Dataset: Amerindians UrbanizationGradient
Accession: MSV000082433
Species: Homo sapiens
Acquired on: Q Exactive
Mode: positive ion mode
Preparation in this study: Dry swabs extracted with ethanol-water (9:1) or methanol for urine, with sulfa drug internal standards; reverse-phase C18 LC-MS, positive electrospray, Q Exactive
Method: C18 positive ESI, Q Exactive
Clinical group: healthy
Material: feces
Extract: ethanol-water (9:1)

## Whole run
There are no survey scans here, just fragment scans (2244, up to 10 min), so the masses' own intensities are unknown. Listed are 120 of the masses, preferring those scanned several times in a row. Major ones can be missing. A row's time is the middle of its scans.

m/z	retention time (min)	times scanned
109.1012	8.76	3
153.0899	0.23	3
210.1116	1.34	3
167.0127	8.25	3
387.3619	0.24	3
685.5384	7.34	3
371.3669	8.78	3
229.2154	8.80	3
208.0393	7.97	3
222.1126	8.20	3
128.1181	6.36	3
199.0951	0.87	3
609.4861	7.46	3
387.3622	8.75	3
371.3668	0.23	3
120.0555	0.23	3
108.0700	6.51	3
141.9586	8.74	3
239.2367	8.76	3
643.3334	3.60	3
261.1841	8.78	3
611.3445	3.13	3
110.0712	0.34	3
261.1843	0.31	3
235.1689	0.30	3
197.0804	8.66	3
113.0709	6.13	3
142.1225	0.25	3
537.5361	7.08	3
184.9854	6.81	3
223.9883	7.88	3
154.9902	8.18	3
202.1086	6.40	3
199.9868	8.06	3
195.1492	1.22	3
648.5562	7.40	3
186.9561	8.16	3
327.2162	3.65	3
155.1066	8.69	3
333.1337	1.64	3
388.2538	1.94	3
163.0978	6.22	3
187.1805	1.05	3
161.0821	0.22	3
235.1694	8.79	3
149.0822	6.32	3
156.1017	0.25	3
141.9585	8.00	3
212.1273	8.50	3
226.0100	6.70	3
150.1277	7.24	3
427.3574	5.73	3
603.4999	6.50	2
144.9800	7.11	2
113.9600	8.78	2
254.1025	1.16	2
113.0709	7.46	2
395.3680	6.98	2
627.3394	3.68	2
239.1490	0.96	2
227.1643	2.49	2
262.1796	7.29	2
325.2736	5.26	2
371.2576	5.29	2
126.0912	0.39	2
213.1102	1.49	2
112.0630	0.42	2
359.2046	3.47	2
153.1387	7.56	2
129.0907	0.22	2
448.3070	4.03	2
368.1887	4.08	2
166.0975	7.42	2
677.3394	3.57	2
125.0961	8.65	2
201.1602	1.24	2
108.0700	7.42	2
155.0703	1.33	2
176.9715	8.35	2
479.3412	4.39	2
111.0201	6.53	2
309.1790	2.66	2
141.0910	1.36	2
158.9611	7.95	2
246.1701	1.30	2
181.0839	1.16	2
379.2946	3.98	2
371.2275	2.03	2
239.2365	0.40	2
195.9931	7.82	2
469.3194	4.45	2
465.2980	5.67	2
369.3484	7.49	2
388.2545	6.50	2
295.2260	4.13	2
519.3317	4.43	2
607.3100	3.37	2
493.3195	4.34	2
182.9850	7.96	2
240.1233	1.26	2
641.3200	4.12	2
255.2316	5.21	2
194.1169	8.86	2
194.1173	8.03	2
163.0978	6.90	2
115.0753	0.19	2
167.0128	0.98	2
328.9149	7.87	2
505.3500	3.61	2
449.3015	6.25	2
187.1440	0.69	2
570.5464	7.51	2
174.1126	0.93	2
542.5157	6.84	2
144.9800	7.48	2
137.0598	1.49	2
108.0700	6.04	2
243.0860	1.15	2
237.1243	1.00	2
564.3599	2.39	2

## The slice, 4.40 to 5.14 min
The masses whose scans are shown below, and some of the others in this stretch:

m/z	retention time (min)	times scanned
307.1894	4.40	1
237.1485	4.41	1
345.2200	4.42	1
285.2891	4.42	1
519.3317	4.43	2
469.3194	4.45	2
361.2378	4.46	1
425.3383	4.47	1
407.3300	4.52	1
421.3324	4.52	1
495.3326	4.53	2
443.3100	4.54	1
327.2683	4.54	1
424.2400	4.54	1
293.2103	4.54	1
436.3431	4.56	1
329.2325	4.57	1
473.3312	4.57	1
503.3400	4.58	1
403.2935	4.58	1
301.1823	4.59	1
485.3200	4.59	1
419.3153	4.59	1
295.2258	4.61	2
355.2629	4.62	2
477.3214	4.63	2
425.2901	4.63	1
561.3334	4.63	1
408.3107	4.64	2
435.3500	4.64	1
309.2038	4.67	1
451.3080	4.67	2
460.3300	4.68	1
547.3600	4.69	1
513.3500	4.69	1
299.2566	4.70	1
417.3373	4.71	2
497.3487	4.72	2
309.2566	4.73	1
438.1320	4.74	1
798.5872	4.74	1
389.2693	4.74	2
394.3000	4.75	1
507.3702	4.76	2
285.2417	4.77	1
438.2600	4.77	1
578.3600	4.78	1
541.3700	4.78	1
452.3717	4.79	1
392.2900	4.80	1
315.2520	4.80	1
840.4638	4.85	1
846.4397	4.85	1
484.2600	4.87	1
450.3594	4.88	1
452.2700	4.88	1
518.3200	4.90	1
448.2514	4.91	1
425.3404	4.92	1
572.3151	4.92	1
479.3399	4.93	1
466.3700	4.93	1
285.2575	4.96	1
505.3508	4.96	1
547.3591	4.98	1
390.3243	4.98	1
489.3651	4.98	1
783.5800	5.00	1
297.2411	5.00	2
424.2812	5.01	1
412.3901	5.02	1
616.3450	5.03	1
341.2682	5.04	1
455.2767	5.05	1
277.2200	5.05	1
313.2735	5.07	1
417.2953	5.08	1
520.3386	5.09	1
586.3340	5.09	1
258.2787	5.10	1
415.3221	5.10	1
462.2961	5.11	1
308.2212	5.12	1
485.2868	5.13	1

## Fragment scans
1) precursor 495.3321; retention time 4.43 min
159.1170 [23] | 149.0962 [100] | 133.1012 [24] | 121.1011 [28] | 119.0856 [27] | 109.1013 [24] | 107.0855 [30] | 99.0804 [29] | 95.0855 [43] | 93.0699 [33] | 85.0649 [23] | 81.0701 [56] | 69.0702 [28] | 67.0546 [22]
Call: Level 3: related to the [M+H]+ ion of carbenoxolone, CC1(C(=O)O)CCC2(C)CCC3(C)C(=CC(=O)C4C5(C)CCC(OC(=O)CCC(=O)O)C(C)(C)C5CCC43C)C2C1, with -C6H4 (-76.0313 Da). Formula C28H46O7, [M+H]+. The link is tentative.
Fragment ions: 159.1170 C12H15+; 149.0962 C10H13O+; 133.1012 C10H13+; 119.0856 C9H11+; 109.1013 C8H13+; 107.0855 C8H11+; 99.0804 C6H11O+; 95.0855 C7H11+; 93.0699 C7H9+; 85.0649 C5H9O+; 81.0701 C6H9+; 69.0702 C5H9+; 67.0546 C5H7+

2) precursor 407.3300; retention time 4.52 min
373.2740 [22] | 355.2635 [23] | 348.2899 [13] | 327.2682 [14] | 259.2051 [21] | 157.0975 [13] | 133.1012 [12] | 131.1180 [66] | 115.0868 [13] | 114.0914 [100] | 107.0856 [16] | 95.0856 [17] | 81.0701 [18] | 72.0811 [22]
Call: Ion formula C24H43N2O3+; adduct and structure open. Estimated probability 0.92.
Fragment ions: 348.2899 C22H38NO2+; 327.2682 C23H35O+; 259.2051 C18H27O+; 157.0975 C7H13N2O2+; 133.1012 C10H13+; 131.1180 C6H15N2O+; 115.0868 C5H11N2O+; 114.0914 C6H12NO+; 107.0856 C8H11+; 95.0856 C7H11+; 81.0701 C6H9+; 72.0811 C4H10N+

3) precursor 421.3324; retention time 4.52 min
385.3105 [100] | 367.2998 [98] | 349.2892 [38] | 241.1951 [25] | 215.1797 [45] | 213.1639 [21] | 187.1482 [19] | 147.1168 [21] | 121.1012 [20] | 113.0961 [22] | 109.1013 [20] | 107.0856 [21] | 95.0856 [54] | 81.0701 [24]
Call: Ion formula C26H45O4+; adduct and structure open. Estimated probability 1.00.
Fragment ions: 385.3105 C26H41O2+; 367.2998 C26H39O+; 349.2892 C26H37+; 215.1797 C16H23+; 213.1639 C16H21+; 187.1482 C14H19+; 147.1168 C11H15+; 113.0961 C7H13O+; 109.1013 C8H13+; 107.0856 C8H11+; 95.0856 C7H11+; 81.0701 C6H9+

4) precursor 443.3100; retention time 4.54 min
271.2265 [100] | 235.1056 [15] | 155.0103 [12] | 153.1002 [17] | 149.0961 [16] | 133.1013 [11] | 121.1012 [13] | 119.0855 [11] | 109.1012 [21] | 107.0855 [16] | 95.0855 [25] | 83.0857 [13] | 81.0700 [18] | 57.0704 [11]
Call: Low-mass fragments fit 133.1013 C10H13+, 119.0855 C9H11+, 109.1012 C8H13+, 107.0855 C8H11+, 95.0855 C7H11+, 83.0857 C6H11+, 81.0700 C6H9+, 57.0704 C4H9+.

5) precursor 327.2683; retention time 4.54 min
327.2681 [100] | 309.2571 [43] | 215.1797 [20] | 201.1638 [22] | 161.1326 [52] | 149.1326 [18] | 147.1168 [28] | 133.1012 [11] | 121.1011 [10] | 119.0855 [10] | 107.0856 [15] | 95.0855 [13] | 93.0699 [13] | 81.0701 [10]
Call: Ion formula C23H35O+; adduct and structure open. Estimated probability 1.00.
Fragment ions: 327.2681 C23H35O+ precursor; 309.2571 C23H33+; 215.1797 C16H23+; 201.1638 C15H21+; 161.1326 C12H17+; 149.1326 C11H17+; 147.1168 C11H15+; 133.1012 C10H13+; 119.0855 C9H11+; 107.0856 C8H11+; 95.0855 C7H11+; 93.0699 C7H9+; 81.0701 C6H9+

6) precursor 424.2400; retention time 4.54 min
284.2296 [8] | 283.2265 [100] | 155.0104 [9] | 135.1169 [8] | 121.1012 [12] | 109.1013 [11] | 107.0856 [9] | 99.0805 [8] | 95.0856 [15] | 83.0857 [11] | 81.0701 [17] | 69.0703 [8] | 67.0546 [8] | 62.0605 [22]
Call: Low-mass fragments fit 135.1169 C10H15+, 109.1013 C8H13+, 107.0856 C8H11+, 95.0856 C7H11+, 83.0857 C6H11+, 81.0701 C6H9+, 69.0703 C5H9+, 67.0546 C5H7+, 62.0605 C2H8NO+.

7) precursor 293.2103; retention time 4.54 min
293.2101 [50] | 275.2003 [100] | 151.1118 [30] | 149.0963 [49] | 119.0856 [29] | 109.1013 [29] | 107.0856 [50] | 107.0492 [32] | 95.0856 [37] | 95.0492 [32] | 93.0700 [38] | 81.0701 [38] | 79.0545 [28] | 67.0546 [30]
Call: Ion formula C18H29O3+; adduct and structure open. Estimated probability 1.00.
Fragment ions: 293.2101 C18H29O3+ precursor; 275.2003 C18H27O2+; 151.1118 C10H15O+; 149.0963 C10H13O+; 119.0856 C9H11+; 109.1013 C8H13+; 107.0856 C8H11+; 107.0492 C7H7O+; 95.0856 C7H11+; 95.0492 C6H7O+; 93.0700 C7H9+; 81.0701 C6H9+; 79.0545 C6H7+; 67.0546 C5H7+

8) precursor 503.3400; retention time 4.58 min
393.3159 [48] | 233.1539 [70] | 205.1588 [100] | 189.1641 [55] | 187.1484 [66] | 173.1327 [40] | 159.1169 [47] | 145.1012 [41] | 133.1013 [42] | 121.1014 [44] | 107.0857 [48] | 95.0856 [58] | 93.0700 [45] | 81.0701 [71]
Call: Ion formula C30H47O6+; adduct and structure open. This scan alone may not settle the call. Estimated probability 0.90.
Fragment ions: 393.3159 C28H41O+; 233.1539 C15H21O2+; 205.1588 C14H21O+; 189.1641 C14H21+; 187.1484 C14H19+; 173.1327 C13H17+; 159.1169 C12H15+; 145.1012 C11H13+; 133.1013 C10H13+; 107.0857 C8H11+; 95.0856 C7H11+; 93.0700 C7H9+; 81.0701 C6H9+

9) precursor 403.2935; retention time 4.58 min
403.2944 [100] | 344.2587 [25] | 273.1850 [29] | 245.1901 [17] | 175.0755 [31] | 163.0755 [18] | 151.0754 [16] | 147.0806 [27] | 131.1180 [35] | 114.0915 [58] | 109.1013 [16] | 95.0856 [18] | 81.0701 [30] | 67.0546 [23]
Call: Best ion formula, uncertain: C24H39N2O3+. Estimated probability 0.52.
Fragment ions: 403.2944 C24H39N2O3+ precursor; 344.2587 C22H34NO2+; 273.1850 C18H25O2+; 245.1901 C17H25O+; 175.0755 C11H11O2+; 163.0755 C10H11O2+; 151.0754 C9H11O2+; 147.0806 C10H11O+; 131.1180 C6H15N2O+; 114.0915 C6H12NO+; 109.1013 C8H13+; 95.0856 C7H11+; 81.0701 C6H9+; 67.0546 C5H7+

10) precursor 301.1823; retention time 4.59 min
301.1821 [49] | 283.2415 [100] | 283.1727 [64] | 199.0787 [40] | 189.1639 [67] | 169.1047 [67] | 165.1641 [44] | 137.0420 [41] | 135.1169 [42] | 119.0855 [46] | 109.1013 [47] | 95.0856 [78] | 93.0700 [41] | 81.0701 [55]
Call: Losses from the precursor: H2O to 283.1727. Low-mass fragments fit 165.1641 C12H21+, 135.1169 C10H15+, 109.1013 C8H13+, 95.0856 C7H11+, 93.0700 C7H9+, 81.0701 C6H9+.

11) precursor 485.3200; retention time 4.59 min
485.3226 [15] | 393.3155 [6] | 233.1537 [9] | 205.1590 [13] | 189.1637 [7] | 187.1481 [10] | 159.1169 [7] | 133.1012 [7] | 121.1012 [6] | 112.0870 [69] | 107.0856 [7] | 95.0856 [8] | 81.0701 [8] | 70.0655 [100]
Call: Low-mass fragments fit 159.1169 C12H15+, 133.1012 C10H13+, 107.0856 C8H11+, 95.0856 C7H11+, 81.0701 C6H9+, 70.0655 C4H8N+. Often a marker: 70.0655 (proline immonium); isomers are possible.

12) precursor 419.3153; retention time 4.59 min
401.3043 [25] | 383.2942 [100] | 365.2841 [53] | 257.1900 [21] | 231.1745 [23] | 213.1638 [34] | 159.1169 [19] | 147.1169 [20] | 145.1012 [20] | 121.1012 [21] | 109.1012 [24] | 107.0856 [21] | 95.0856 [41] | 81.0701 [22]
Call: Level 3: related to the [M+H-2H2O]+ ion of 5beta-Bufol, CC(CCCC(C)(O)CO)C1CCC2C3C(O)CC4CC(O)CCC4(C)C3CC(O)C12C, with +O -CH2 (+1.9793 Da). Ion formula C26H43O4+. The formula is firmer than the structure.
Fragment ions: 401.3043 C26H41O3+; 383.2942 C26H39O2+; 365.2841 C26H37O+; 257.1900 C18H25O+; 213.1638 C16H21+; 159.1169 C12H15+; 147.1169 C11H15+; 145.1012 C11H13+; 109.1012 C8H13+; 107.0856 C8H11+; 95.0856 C7H11+

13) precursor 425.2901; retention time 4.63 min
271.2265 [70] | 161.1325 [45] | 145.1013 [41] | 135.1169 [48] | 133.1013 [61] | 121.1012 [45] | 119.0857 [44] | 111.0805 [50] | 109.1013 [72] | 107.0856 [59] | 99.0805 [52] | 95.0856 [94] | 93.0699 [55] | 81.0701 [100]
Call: Ion C24H41O6+, likely [M+H]+ of C24H40O6; structure open. Estimated probability 0.75.
Structure candidates for C24H40O6 [M+H]+, most likely first: muqubilone, CC(=O)CCCC(C)(C)C(=O)CCC(C)=CCCC1(C)CCC(C(C)C(=O)O)OO1 (23%); CCC1C(CCCCCCC2(C)CC(C)(CC(=O)O)OO2)C2C(O)C(O)C=C(C)C12 (4%); other (73%)
Fragment ions: 271.2265 C16H31O3+; 161.1325 C12H17+; 145.1013 C11H13+; 135.1169 C10H15+; 133.1013 C10H13+; 119.0857 C9H11+; 111.0805 C7H11O+; 109.1013 C8H13+; 107.0856 C8H11+; 99.0805 C6H11O+; 95.0856 C7H11+; 93.0699 C7H9+; 81.0701 C6H9+

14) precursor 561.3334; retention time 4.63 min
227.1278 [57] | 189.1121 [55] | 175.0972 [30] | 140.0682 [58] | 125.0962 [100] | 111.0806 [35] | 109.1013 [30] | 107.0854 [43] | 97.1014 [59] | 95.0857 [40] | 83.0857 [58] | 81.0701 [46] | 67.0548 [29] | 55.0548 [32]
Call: Low-mass fragments fit 109.1013 C8H13+, 107.0854 C8H11+, 97.1014 C7H13+, 95.0857 C7H11+, 83.0857 C6H11+, 81.0701 C6H9+, 67.0548 C5H7+, 55.0548 C4H7+. Tentative formulas, best first: C32H50O6P+ 0.43.

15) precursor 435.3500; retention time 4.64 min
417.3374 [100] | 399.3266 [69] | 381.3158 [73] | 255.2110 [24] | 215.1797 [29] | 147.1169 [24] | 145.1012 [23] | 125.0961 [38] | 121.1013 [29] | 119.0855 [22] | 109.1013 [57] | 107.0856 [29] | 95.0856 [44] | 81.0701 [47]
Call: Ion formula C27H47O4+; adduct and structure open. Estimated probability 1.00.
Fragment ions: 417.3374 C27H45O3+; 399.3266 C27H43O2+; 381.3158 C27H41O+; 215.1797 C16H23+; 147.1169 C11H15+; 145.1012 C11H13+; 125.0961 C8H13O+; 119.0855 C9H11+; 109.1013 C8H13+; 107.0856 C8H11+; 95.0856 C7H11+; 81.0701 C6H9+

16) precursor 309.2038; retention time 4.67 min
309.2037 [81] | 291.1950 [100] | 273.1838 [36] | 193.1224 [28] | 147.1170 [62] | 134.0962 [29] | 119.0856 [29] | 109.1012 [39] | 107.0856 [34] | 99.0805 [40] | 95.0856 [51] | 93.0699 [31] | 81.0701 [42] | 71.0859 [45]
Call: Losses from the precursor: H2O to 291.1950, 2 H2O to 273.1838. Low-mass fragments fit 134.0962 C9H12N+, 109.1012 C8H13+, 107.0856 C8H11+, 95.0856 C7H11+, 93.0699 C7H9+, 81.0701 C6H9+, 71.0859 C5H11+.

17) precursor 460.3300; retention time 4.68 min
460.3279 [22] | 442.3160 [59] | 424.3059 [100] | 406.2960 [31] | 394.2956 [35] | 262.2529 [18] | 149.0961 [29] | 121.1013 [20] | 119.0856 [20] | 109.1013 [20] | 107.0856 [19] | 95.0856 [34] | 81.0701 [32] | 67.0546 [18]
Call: Best ion formula, uncertain: C24H46NO7+. This scan alone may not settle the call. Estimated probability 0.70.
Fragment ions: 460.3279 C24H46NO7+ precursor; 442.3160 C24H44NO6+; 424.3059 C24H42NO5+; 406.2960 C24H40NO4+; 394.2956 C23H40NO4+; 262.2529 C18H32N+; 149.0961 C10H13O+; 119.0856 C9H11+; 109.1013 C8H13+; 107.0856 C8H11+; 95.0856 C7H11+; 81.0701 C6H9+; 67.0546 C5H7+

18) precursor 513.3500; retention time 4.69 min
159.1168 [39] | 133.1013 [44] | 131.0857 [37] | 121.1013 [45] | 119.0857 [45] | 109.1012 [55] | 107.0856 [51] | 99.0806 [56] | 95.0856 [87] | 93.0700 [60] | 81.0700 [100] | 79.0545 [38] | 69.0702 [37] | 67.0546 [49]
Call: Low-mass fragments fit 159.1168 C12H15+, 133.1013 C10H13+, 131.0857 C10H11+, 119.0857 C9H11+, 109.1012 C8H13+, 107.0856 C8H11+, 95.0856 C7H11+, 93.0700 C7H9+, 81.0700 C6H9+, 79.0545 C6H7+, 69.0702 C5H9+, 67.0546 C5H7+.

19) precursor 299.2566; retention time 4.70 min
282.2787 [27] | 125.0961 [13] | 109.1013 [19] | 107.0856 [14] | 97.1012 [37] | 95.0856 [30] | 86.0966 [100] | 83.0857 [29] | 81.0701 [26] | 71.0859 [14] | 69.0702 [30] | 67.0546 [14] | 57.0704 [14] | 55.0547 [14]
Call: Low-mass fragments fit 109.1013 C8H13+, 97.1012 C7H13+, 95.0856 C7H11+, 86.0966 C5H12N+, 83.0857 C6H11+, 81.0701 C6H9+, 71.0859 C5H11+, 69.0702 C5H9+, 67.0546 C5H7+, 57.0704 C4H9+, 55.0547 C4H7+. Often a marker: 86.0966 (leucine or isoleucine immonium); isomers are possible.

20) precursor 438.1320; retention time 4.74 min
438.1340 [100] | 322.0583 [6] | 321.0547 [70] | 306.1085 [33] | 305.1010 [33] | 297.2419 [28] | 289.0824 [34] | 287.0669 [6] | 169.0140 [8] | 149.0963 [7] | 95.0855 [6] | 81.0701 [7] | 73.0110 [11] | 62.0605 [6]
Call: Tentative formulas, best first: C19H24N3O7S+ 0.74; C21H25ClNO7+ 0.10. Top candidate: [M+H]+ of C19H23N3O7S. Assuming C19H24N3O7S+: fragments: 321.0547 C14H13N2O5S+, 306.1085 C14H16N3O5+, 305.1010 C16H17O6+, 289.0824 C14H13N2O5+, 287.0669 C14H11N2O5+, 169.0140 C7H5O5+, 149.0963 C10H13O+, 95.0855 C7H11+, 81.0701 C6H9+, 73.0110 C3H5S+, 62.0605 C2H8NO+.

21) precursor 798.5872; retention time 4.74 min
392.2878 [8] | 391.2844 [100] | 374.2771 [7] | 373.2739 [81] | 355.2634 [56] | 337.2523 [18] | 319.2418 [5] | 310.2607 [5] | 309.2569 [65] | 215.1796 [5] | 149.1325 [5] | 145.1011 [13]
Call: Likely 12-Ketolithocholic acid, CC(CCC(=O)O)C1CCC2C3CCC4CC(O)CCC4(C)C3CC(=O)C12C or a close isomer (C24H38O4, [2M+NH4]+). Another ion of the same compound would help confirm this. Estimated probability 0.76.
Fragment ions: 391.2844 C24H39O4+; 373.2739 C24H37O3+; 355.2634 C24H35O2+; 337.2523 C24H33O+; 319.2418 C24H31+; 309.2569 C23H33+; 215.1796 C16H23+; 149.1325 C11H17+; 145.1011 C11H13+

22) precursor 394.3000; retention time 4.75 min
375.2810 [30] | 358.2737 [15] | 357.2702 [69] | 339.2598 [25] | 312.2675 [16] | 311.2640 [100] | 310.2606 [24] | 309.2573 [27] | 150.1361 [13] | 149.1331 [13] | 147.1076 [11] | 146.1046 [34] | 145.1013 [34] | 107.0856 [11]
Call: Low-mass fragments fit 149.1331 C11H17+, 145.1013 C11H13+, 107.0856 C8H11+.

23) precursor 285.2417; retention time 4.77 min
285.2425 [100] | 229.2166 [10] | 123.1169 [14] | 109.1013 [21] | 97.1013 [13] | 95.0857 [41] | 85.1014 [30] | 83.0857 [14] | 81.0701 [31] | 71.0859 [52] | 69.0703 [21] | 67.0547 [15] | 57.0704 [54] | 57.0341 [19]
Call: Ion formula C17H33O3+; adduct and structure open. Estimated probability 1.00.
Fragment ions: 285.2425 C17H33O3+ precursor; 229.2166 C14H29O2+; 123.1169 C9H15+; 109.1013 C8H13+; 97.1013 C7H13+; 95.0857 C7H11+; 85.1014 C6H13+; 83.0857 C6H11+; 81.0701 C6H9+; 71.0859 C5H11+; 69.0703 C5H9+; 67.0547 C5H7+; 57.0704 C4H9+; 57.0341 C3H5O+

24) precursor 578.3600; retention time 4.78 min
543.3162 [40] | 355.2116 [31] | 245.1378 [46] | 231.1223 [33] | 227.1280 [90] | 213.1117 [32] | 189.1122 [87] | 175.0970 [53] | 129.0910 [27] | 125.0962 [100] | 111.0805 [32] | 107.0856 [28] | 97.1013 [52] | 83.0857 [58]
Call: Low-mass fragments fit 107.0856 C8H11+, 97.1013 C7H13+, 83.0857 C6H11+.

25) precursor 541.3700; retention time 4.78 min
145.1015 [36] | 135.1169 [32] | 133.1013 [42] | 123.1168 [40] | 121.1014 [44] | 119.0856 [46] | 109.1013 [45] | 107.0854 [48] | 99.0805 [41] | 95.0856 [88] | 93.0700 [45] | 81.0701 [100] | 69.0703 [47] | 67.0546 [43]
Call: Low-mass fragments fit 145.1015 C11H13+, 135.1169 C10H15+, 133.1013 C10H13+, 123.1168 C9H15+, 119.0856 C9H11+, 109.1013 C8H13+, 107.0854 C8H11+, 95.0856 C7H11+, 93.0700 C7H9+, 81.0701 C6H9+, 69.0703 C5H9+, 67.0546 C5H7+. Tentative formulas, best first: C34H53O3S+ 0.15.

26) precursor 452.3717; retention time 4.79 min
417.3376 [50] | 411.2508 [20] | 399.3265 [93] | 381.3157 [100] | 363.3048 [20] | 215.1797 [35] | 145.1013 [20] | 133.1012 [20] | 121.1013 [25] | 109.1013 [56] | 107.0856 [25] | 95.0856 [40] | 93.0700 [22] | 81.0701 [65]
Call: Ion C27H50NO4+, likely [M+NH4]+ of C27H46O4; structure open. Estimated probability 0.95. Likely class: Steroids and steroid derivatives.
Structure candidates for C27H46O4 [M+NH4]+, most likely first: 3alpha,7alpha,12alpha-trihydroxy-5beta-cholestan-26-al, CC(C=O)CCCC(C)C1CCC2C3C(O)CC4CC(O)CCC4(C)C3CC(O)C12C (12%); 5-Cholestene-3beta,7alpha,12alpha,25-tetrol, CC(CCCC(C)(C)O)C1CCC2C3C(O)C=C4CC(O)CCC4(C)C3CC(O)C12C (4%); CC(CCC(O)C(C)(C)O)C1CCC2C3C(O)CC4CC(=O)CCC4(C)C3CCC12C (3%); other (81%)
Fragment ions: 417.3376 C27H45O3+; 399.3265 C27H43O2+; 381.3157 C27H41O+; 363.3048 C27H39+; 215.1797 C16H23+; 145.1013 C11H13+; 133.1012 C10H13+; 109.1013 C8H13+; 107.0856 C8H11+; 95.0856 C7H11+; 93.0700 C7H9+; 81.0701 C6H9+

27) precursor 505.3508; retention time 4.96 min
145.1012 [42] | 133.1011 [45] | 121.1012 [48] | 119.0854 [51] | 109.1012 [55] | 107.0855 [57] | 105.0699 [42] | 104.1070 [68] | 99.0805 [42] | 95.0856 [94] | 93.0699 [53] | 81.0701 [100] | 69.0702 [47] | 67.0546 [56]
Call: Ion formula C30H49O6+; adduct and structure open. Estimated probability 1.00.
Fragment ions: 145.1012 C11H13+; 133.1011 C10H13+; 119.0854 C9H11+; 109.1012 C8H13+; 107.0855 C8H11+; 105.0699 C8H9+; 99.0805 C6H11O+; 95.0856 C7H11+; 93.0699 C7H9+; 81.0701 C6H9+; 69.0702 C5H9+; 67.0546 C5H7+

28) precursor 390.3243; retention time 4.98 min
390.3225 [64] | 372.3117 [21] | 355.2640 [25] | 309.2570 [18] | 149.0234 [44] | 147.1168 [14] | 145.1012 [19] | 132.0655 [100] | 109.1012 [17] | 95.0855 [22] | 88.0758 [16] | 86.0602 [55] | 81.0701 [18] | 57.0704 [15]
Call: Ion C21H44NO5+, likely [M+H]+ of C21H43NO5; structure open. Estimated probability 0.93.
Fragment ions: 390.3225 C21H44NO5+ precursor; 372.3117 C21H42NO4+; 147.1168 C11H15+; 145.1012 C11H13+; 132.0655 C5H10NO3+; 109.1012 C8H13+; 95.0855 C7H11+; 88.0758 C4H10NO+; 86.0602 C4H8NO+; 81.0701 C6H9+; 57.0704 C4H9+

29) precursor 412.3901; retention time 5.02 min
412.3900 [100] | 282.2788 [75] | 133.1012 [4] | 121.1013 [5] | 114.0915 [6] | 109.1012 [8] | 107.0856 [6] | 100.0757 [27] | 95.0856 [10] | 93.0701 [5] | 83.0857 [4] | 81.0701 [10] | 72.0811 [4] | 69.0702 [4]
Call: Best ion formula, uncertain: C24H50N3O2+. Estimated probability 0.58.
Fragment ions: 412.3900 C24H50N3O2+ precursor; 282.2788 C18H36NO+; 133.1012 C10H13+; 114.0915 C6H12NO+; 109.1012 C8H13+; 107.0856 C8H11+; 100.0757 C5H10NO+; 95.0856 C7H11+; 93.0701 C7H9+; 83.0857 C6H11+; 81.0701 C6H9+; 72.0811 C4H10N+; 69.0702 C5H9+

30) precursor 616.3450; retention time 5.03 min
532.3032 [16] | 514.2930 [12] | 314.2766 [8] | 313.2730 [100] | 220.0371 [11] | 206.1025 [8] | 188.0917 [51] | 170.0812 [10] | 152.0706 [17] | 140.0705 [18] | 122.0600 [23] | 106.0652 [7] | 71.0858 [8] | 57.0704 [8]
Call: Ion C27H55NO12P+, likely [M+H]+ of C27H54NO12P; structure open. Estimated probability 0.95.
Structure candidates for C27H54NO12P [M+H]+, most likely first: CCCCCCCCCCCCCCCC(=O)OCC(O)COP(=O)(O)OCCNCC1(O)OCC(O)C(O)C1O (24%); CCCCCCCCCCCCCCCC(=O)OC(CO)COP(=O)(O)OCCNCC1(O)OCC(O)C(O)C1O (9%); other (67%)
Fragment ions: 532.3032 C26H47NO8P+; 514.2930 C26H45NO7P+; 313.2730 C19H37O3+; 220.0371 C7H11NO5P+; 206.1025 C8H16NO5+; 188.0917 C8H14NO4+; 170.0812 C8H12NO3+; 152.0706 C8H10NO2+; 140.0705 C7H10NO2+; 122.0600 C7H8NO+; 106.0652 C7H8N+; 71.0858 C5H11+; 57.0704 C4H9+

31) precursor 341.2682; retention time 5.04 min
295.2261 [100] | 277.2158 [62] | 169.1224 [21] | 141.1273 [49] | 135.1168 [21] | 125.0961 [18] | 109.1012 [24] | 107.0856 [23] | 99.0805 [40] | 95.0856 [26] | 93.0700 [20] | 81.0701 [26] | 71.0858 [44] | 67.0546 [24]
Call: Ion C20H37O4+, likely [M+H]+ of C20H36O4; structure open. Estimated probability 0.92.
Fragment ions: 295.2261 C18H31O3+; 277.2158 C18H29O2+; 169.1224 C10H17O2+; 141.1273 C9H17O+; 135.1168 C10H15+; 125.0961 C8H13O+; 109.1012 C8H13+; 107.0856 C8H11+; 99.0805 C6H11O+; 95.0856 C7H11+; 93.0700 C7H9+; 81.0701 C6H9+; 71.0858 C5H11+; 67.0546 C5H7+

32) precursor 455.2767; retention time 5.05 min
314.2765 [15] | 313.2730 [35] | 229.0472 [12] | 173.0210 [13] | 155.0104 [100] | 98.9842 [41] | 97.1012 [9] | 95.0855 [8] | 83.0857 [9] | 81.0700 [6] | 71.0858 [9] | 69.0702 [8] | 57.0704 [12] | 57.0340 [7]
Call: Ion C21H44O8P+, likely [M+H]+ of C21H43O8P; structure open. Estimated probability 0.95.
Fragment ions: 313.2730 C19H37O3+; 229.0472 C6H14O7P+; 173.0210 C3H10O6P+; 155.0104 C3H8O5P+; 98.9842 H4O4P+; 97.1012 C7H13+; 95.0855 C7H11+; 83.0857 C6H11+; 81.0700 C6H9+; 71.0858 C5H11+; 69.0702 C5H9+; 57.0704 C4H9+; 57.0340 C3H5O+

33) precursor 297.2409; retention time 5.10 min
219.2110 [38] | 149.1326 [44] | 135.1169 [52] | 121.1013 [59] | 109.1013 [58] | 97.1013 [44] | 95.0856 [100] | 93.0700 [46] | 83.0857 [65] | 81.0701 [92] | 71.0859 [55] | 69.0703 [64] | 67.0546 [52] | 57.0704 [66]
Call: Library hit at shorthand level: FA 18:2;O | C18H32O3 | [M+H]+.
Fragment ions: 149.1326 C11H17+; 135.1169 C10H15+; 109.1013 C8H13+; 97.1013 C7H13+; 95.0856 C7H11+; 93.0700 C7H9+; 83.0857 C6H11+; 81.0701 C6H9+; 71.0859 C5H11+; 69.0703 C5H9+; 67.0546 C5H7+; 57.0704 C4H9+

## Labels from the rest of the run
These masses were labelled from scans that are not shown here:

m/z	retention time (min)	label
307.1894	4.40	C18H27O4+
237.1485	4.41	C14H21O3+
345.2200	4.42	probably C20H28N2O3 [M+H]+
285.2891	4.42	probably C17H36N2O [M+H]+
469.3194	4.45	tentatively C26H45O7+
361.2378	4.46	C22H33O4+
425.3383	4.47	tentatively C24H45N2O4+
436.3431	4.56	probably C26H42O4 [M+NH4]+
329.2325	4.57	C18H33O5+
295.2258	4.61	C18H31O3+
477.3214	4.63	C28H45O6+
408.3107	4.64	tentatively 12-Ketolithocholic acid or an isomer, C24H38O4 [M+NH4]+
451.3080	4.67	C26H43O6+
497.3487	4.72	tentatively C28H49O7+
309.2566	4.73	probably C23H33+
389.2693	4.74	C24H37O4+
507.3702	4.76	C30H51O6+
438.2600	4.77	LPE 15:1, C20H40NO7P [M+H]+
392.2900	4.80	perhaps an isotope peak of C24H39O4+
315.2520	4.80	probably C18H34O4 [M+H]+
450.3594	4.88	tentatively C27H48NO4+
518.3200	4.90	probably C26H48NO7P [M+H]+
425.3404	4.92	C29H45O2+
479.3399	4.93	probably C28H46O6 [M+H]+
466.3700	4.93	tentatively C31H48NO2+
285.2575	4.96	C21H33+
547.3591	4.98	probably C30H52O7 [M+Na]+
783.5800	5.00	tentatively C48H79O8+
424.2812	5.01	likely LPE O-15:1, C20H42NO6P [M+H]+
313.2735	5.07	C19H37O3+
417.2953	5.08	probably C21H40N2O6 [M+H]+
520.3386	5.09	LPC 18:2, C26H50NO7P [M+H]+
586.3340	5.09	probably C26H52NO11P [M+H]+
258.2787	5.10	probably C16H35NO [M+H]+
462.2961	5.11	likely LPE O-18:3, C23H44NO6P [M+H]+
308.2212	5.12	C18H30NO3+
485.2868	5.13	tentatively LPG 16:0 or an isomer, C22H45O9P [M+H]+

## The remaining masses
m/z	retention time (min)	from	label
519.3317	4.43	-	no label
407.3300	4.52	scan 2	C24H43N2O3+
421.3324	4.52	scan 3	C26H45O4+
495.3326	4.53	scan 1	probably C28H46O7 [M+H]+
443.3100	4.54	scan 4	no label
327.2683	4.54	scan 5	C23H35O+
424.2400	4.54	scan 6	no label
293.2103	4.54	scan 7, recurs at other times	C18H29O3+ (perhaps background, or a peak's tail)
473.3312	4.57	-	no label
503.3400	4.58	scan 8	probably C30H47O6+
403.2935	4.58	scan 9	tentatively C24H39N2O3+
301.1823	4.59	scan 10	no label
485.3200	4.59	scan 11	no label
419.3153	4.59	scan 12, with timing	probably [M+H]+ of the molecule that gives 436.3431 (C26H42O4)
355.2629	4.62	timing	probably [M+H-2H2O]+ of the molecule that gives 408.3107 (tentatively 12-Ketolithocholic acid or an isomer)
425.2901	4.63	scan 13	probably C24H40O6 [M+H]+
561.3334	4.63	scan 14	no label
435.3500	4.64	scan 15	C27H47O4+
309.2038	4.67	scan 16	no label
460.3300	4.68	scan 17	tentatively C24H46NO7+
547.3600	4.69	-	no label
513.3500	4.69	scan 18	no label
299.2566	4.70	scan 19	no label
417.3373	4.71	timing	probably [M+H-H2O]+ of the molecule that gives 452.3717 (C27H46O4)
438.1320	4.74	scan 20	no label
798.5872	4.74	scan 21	likely 12-Ketolithocholic acid or an isomer, C24H38O4 [2M+NH4]+
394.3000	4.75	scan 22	no label
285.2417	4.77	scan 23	C17H33O3+
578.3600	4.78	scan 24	no label
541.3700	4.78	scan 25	no label
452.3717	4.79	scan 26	probably C27H46O4 [M+NH4]+
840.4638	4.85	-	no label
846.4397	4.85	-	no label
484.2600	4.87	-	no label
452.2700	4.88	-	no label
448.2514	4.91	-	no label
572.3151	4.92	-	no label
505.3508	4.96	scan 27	C30H49O6+
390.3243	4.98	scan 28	probably C21H43NO5 [M+H]+
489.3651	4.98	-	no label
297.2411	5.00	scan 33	putatively FA 18:2;O, C18H32O3 [M+H]+
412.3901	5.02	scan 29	tentatively C24H50N3O2+
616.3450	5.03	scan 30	probably C27H54NO12P [M+H]+
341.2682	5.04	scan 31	probably C20H36O4 [M+H]+
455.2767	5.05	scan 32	probably C21H43O8P [M+H]+
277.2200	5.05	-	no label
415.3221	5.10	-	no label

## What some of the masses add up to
- At 4.56 min, 2 masses probably come from one molecule, C26H42O4: 436.3431 [M+NH4]+ and 419.3153 [M+H]+.
- At 4.64 min, 2 masses probably come from one molecule, tentatively 12-Ketolithocholic acid or an isomer (C24H38O4): 408.3107 [M+NH4]+ and 355.2629 [M+H-2H2O]+.
- At 4.79 min, 2 masses probably come from one molecule, C27H46O4: 452.3717 [M+NH4]+ and 417.3373 [M+H-H2O]+.